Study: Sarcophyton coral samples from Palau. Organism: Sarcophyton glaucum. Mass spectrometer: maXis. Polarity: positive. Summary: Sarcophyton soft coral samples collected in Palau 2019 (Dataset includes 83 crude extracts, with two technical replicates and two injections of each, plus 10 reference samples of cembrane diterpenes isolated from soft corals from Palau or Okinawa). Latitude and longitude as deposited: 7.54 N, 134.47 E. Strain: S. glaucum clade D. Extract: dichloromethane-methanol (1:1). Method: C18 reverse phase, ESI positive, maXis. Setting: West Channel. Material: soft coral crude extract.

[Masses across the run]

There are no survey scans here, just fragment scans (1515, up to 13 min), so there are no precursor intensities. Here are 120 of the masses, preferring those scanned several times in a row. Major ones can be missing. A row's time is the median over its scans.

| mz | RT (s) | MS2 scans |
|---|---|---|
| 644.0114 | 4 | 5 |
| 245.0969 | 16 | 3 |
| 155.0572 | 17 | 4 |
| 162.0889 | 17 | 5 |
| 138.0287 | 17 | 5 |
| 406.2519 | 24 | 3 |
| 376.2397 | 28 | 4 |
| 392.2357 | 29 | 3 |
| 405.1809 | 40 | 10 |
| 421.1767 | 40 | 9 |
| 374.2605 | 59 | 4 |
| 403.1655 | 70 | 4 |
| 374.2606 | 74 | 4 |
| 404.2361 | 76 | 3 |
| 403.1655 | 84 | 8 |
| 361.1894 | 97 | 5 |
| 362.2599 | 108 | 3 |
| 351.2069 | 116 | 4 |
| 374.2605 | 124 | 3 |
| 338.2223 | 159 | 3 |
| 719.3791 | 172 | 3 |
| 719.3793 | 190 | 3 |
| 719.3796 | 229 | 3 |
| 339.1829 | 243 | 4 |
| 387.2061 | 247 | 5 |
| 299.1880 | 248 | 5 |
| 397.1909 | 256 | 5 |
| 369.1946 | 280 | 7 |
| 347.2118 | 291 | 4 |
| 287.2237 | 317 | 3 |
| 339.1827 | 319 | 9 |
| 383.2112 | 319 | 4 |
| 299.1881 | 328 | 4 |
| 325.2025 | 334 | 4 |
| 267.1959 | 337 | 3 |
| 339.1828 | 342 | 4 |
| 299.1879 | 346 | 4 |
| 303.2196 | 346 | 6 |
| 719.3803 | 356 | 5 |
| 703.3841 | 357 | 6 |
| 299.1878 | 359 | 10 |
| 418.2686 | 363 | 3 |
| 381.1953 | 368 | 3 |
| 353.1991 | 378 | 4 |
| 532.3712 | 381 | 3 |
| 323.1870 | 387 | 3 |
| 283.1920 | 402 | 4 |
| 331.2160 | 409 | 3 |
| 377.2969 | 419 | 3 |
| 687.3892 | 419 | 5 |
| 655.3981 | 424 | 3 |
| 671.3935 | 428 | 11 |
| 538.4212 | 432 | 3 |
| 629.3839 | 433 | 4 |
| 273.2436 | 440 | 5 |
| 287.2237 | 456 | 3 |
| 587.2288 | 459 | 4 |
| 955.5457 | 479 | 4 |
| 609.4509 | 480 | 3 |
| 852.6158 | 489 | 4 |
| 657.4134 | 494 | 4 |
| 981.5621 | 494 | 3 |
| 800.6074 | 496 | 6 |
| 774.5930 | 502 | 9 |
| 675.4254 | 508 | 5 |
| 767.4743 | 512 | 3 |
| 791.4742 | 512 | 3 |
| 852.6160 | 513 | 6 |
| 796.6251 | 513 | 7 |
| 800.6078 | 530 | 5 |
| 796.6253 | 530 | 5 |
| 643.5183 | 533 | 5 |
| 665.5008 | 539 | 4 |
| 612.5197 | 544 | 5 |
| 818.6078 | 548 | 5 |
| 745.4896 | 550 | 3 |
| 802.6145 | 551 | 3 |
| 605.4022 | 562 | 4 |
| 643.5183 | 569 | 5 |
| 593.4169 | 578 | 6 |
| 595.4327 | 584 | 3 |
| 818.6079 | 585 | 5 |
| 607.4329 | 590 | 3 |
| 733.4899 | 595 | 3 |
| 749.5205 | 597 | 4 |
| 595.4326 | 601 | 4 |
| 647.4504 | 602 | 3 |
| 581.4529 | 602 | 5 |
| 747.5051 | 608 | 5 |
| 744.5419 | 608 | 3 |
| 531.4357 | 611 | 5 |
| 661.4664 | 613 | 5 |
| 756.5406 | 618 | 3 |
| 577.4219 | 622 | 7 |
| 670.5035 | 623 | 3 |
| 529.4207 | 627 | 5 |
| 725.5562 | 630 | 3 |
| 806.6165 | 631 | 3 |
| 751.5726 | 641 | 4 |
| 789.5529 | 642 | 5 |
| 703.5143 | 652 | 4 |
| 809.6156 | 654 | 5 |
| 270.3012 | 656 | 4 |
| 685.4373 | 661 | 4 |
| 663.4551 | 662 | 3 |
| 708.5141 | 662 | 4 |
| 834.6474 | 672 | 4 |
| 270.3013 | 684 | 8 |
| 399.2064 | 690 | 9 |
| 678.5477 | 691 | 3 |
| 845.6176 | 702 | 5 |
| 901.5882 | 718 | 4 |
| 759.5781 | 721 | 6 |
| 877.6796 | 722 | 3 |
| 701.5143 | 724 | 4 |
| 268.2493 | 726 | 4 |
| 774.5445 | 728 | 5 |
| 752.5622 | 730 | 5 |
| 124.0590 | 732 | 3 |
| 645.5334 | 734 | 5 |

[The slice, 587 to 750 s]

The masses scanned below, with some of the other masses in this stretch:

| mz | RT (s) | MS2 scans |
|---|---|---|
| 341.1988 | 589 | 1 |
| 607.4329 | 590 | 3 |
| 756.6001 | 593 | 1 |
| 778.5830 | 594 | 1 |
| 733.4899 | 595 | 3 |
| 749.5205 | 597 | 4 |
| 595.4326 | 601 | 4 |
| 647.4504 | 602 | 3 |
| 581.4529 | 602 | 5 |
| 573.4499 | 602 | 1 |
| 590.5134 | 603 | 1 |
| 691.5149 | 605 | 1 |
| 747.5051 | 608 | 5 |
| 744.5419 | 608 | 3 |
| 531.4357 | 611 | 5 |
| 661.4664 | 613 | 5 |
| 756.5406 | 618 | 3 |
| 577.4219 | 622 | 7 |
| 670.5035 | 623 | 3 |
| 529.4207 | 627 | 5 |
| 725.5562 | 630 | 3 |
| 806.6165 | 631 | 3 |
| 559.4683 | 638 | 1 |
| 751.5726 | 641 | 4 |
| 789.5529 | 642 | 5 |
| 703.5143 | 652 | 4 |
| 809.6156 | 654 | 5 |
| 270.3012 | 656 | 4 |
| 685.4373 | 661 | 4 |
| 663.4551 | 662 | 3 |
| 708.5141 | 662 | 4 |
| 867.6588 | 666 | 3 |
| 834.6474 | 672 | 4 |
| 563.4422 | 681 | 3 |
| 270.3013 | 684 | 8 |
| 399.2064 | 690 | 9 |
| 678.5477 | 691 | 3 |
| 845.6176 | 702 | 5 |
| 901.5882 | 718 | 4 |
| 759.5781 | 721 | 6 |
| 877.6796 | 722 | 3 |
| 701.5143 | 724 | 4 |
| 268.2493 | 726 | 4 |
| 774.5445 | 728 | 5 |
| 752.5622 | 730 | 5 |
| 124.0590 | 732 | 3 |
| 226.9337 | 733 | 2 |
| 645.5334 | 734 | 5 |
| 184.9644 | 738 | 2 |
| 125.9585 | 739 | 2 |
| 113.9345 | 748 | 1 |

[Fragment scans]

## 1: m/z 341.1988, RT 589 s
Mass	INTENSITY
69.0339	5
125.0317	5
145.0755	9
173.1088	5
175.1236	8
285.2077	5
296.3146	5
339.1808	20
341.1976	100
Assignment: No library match. Tentative formulas, best first: C19H25N4O2+ 0.13. Low-mass fragments fit 145.0755 C9H9N2+, 69.0339 C4H5O+.

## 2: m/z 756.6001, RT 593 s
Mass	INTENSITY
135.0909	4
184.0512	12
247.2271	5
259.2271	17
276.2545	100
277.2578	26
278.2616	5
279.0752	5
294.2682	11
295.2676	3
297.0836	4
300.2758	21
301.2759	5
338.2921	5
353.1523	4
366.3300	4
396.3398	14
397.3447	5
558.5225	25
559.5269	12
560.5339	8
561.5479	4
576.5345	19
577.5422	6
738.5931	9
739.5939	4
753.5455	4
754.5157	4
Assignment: Ion formula probably C43H82NO9+. This scan alone may not settle the call.

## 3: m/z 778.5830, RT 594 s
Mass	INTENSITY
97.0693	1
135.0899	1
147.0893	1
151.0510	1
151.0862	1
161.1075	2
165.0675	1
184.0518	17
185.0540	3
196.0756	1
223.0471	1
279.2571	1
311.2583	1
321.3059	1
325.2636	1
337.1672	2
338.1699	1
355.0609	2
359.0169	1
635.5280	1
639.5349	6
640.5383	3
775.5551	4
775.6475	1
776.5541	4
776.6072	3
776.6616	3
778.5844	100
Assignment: Ion formula probably C43H81NNaO9+. This ion alone may not settle the call.
Fragment ions: m/z 778.5844 C43H81NNaO9+ (precursor); m/z 640.5383 C40H73NaO4+•; m/z 639.5349 C42H71O4+; m/z 311.2583 C19H35O3+; m/z 196.0756 C13H10NO+; m/z 184.0518 C12H8O2+•

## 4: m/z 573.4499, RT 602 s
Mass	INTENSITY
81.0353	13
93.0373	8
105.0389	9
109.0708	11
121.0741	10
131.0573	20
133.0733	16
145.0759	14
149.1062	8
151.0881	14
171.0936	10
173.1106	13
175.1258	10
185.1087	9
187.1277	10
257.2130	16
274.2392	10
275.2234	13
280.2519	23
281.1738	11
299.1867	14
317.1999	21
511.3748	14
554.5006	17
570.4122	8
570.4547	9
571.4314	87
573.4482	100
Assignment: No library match. No confident formula. Low-mass fragments fit 145.0759 C9H9N2+.

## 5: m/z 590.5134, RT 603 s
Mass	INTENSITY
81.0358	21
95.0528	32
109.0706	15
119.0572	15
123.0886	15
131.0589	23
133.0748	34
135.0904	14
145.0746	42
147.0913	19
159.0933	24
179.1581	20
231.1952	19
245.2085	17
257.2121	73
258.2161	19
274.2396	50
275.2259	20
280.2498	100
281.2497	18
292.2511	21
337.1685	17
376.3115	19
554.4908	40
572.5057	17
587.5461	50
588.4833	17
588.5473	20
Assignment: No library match. No confident formula. Mass differences fit 2 H2O to 554.4908. Low-mass fragments fit 147.0913 C9H11N2+.

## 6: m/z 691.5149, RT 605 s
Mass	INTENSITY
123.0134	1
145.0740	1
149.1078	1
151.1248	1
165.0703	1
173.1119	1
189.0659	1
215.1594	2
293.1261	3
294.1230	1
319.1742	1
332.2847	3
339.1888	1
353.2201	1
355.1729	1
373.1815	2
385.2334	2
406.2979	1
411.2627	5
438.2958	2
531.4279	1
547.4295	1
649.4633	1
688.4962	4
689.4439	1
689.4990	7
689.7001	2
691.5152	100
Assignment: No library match. No confident formula. Low-mass fragments fit 165.0703 C13H9+, 149.1078 C9H13N2+.

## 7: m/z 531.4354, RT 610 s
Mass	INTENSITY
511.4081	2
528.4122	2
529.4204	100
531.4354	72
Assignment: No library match. Tentative formulas, best first: C33H59N2OS+ 0.11.

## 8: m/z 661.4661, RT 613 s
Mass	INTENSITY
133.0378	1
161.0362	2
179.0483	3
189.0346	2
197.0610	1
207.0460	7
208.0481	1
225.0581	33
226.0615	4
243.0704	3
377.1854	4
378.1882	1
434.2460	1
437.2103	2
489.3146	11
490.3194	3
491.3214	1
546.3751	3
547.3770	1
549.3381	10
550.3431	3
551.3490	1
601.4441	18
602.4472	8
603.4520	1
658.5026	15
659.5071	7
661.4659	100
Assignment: Ion formula probably C37H66NaO8+.

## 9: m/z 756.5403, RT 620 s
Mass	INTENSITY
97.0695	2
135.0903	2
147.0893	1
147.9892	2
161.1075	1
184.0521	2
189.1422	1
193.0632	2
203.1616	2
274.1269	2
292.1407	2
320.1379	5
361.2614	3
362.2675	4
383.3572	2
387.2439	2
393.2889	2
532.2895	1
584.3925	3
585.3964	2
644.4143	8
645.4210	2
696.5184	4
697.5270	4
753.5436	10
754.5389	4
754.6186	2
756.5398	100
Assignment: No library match. No confident formula. Mass differences fit C2H4O2 to 696.5184. Low-mass fragments fit 161.1075 C10H13N2+.

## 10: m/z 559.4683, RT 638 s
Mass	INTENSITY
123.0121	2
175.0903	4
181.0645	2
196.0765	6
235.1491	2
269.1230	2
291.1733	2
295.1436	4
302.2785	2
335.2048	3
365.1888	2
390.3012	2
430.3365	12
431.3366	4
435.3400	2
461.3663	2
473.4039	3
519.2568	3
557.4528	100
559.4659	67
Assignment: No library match. Tentative formulas, best first: C31H63N2O6+ 0.32.

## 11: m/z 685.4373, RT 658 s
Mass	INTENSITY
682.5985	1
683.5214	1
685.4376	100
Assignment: Ion formula C42H63NaO4P+; adduct and structure open. This ion alone may not settle the call.

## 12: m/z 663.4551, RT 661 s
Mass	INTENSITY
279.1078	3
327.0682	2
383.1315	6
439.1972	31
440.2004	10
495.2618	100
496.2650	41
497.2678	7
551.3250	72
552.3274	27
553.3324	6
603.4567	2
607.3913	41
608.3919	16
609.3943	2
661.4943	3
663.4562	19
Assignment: Ion formula C42H64O4P+; adduct and structure open. This scan alone may not settle the call.

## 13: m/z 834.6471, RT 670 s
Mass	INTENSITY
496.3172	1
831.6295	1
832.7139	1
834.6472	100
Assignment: Ion formula probably C47H89NNaO9+. This ion alone may not settle the call.

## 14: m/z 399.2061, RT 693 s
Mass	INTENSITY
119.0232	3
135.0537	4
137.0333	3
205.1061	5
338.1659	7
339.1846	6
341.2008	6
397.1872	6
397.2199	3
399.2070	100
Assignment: Ion formula probably C21H29FN2NaO3+. This scan alone may not settle the call.
Fragment ions: m/z 399.2070 C21H29FN2NaO3+ (precursor); m/z 341.2008 C19H27FN2NaO+ (C2H2O2 lost); m/z 339.1846 C19H25FN2NaO+ (C2H4O2 lost); m/z 338.1659 C20H24FNaO2+•; m/z 135.0537 C5H8N2NaO+
Possible structures for C21H29FN2O3 [M+Na]+ (probability): 33% 5F-MDMB-PICA, COC(=O)C(NC(=O)c1cn(CCCCCF)c2ccccc12)C(C)(C)C; 67% other

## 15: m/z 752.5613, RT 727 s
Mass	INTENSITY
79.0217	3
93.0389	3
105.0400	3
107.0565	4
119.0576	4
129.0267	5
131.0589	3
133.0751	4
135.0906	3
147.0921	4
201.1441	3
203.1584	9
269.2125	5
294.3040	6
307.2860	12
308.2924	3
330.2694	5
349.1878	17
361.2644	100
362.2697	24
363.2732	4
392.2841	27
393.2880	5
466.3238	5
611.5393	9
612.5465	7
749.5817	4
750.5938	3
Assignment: Tentatively the lipid PE O-38:5 (C43H78NO7P, [M+H]+). This scan alone may not settle the call.
Fragment ions: m/z 612.5465 C37H75NO3P+ (C6H4O4 lost); m/z 611.5393 C41H71O3+ (C2H8NO4P lost)

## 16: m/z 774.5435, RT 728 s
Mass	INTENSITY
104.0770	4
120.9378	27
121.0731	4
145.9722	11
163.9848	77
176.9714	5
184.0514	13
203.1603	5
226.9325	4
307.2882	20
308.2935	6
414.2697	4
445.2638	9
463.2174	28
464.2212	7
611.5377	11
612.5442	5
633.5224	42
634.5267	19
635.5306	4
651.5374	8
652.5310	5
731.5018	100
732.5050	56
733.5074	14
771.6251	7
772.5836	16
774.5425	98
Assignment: Comes out with scan 15, and together they fit one molecule, C43H78NO7P, as [M+H]+ there and [M+Na]+ here. That would make the ion C43H78NNaO7P+.

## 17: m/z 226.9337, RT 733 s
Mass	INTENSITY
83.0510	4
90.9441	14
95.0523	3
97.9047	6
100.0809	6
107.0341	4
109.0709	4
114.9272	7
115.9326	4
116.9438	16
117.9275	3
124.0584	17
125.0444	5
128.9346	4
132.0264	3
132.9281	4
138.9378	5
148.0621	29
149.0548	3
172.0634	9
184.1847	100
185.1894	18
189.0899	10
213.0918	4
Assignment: Likely inorganic or metal-containing ion. This scan alone may not settle the call.

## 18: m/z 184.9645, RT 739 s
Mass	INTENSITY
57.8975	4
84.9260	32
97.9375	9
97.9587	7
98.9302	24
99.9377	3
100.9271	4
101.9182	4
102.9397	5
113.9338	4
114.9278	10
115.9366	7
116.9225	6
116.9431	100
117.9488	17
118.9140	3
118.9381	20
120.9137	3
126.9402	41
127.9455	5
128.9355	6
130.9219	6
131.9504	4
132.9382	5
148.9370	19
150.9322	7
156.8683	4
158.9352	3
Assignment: Likely inorganic or metal-containing ion.

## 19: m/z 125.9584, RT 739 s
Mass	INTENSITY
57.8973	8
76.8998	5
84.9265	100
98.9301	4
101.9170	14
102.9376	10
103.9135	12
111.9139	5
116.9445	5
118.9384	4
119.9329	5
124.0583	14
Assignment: Likely inorganic or metal-containing ion.

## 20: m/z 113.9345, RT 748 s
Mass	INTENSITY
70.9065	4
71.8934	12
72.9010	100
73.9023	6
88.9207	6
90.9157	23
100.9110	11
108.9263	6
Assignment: Likely inorganic or metal-containing ion.

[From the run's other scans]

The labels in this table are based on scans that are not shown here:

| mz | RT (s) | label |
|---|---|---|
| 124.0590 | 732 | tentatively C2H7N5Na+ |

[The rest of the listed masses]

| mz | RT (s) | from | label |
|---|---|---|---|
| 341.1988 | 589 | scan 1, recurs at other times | not assigned (perhaps background, or a peak's tail) |
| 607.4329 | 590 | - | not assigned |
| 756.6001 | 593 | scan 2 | tentatively C43H82NO9+ |
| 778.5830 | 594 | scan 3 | tentatively C43H81NNaO9+ |
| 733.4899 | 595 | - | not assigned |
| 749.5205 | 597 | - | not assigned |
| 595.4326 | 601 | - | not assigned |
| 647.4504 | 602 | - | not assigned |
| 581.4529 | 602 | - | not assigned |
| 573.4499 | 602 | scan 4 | not assigned |
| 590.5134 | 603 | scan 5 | not assigned |
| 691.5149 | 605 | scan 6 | not assigned |
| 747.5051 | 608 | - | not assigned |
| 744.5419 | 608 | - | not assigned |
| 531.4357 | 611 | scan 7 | not assigned |
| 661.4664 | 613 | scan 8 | tentatively C37H66NaO8+ |
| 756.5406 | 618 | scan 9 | not assigned |
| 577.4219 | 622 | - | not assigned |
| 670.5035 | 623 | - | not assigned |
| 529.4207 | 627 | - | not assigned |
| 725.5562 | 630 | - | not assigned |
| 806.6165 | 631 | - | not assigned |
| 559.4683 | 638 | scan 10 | not assigned |
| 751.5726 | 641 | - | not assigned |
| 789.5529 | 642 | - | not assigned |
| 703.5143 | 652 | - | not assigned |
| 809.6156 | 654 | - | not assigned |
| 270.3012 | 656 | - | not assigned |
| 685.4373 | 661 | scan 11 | probably C42H63NaO4P+ |
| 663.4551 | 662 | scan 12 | probably C42H64O4P+ |
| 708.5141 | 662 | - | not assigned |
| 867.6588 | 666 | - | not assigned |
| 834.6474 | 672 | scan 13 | tentatively C47H89NNaO9+ |
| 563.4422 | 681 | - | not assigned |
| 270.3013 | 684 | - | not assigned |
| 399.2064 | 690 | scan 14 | tentatively C21H29FN2NaO3+ |
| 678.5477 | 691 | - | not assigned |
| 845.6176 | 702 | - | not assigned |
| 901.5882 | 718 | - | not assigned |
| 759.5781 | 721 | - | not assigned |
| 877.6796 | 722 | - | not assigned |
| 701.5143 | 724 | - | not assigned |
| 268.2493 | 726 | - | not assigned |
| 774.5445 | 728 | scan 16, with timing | probably [M+Na]+ of the molecule that gives 752.5622 (tentatively PE O-38:5) |
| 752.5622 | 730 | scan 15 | tentatively PE O-38:5, C43H78NO7P [M+H]+ |
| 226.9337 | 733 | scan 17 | probably an inorganic or metal-containing ion |
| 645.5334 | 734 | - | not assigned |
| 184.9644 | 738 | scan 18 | probably an inorganic or metal-containing ion |
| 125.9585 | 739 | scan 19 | probably an inorganic or metal-containing ion |
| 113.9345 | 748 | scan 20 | probably an inorganic or metal-containing ion |

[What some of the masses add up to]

- At 730 s, 2 masses probably come from one molecule, tentatively PE O-38:5 (C43H78NO7P): 752.5622 [M+H]+ and 774.5445 [M+Na]+.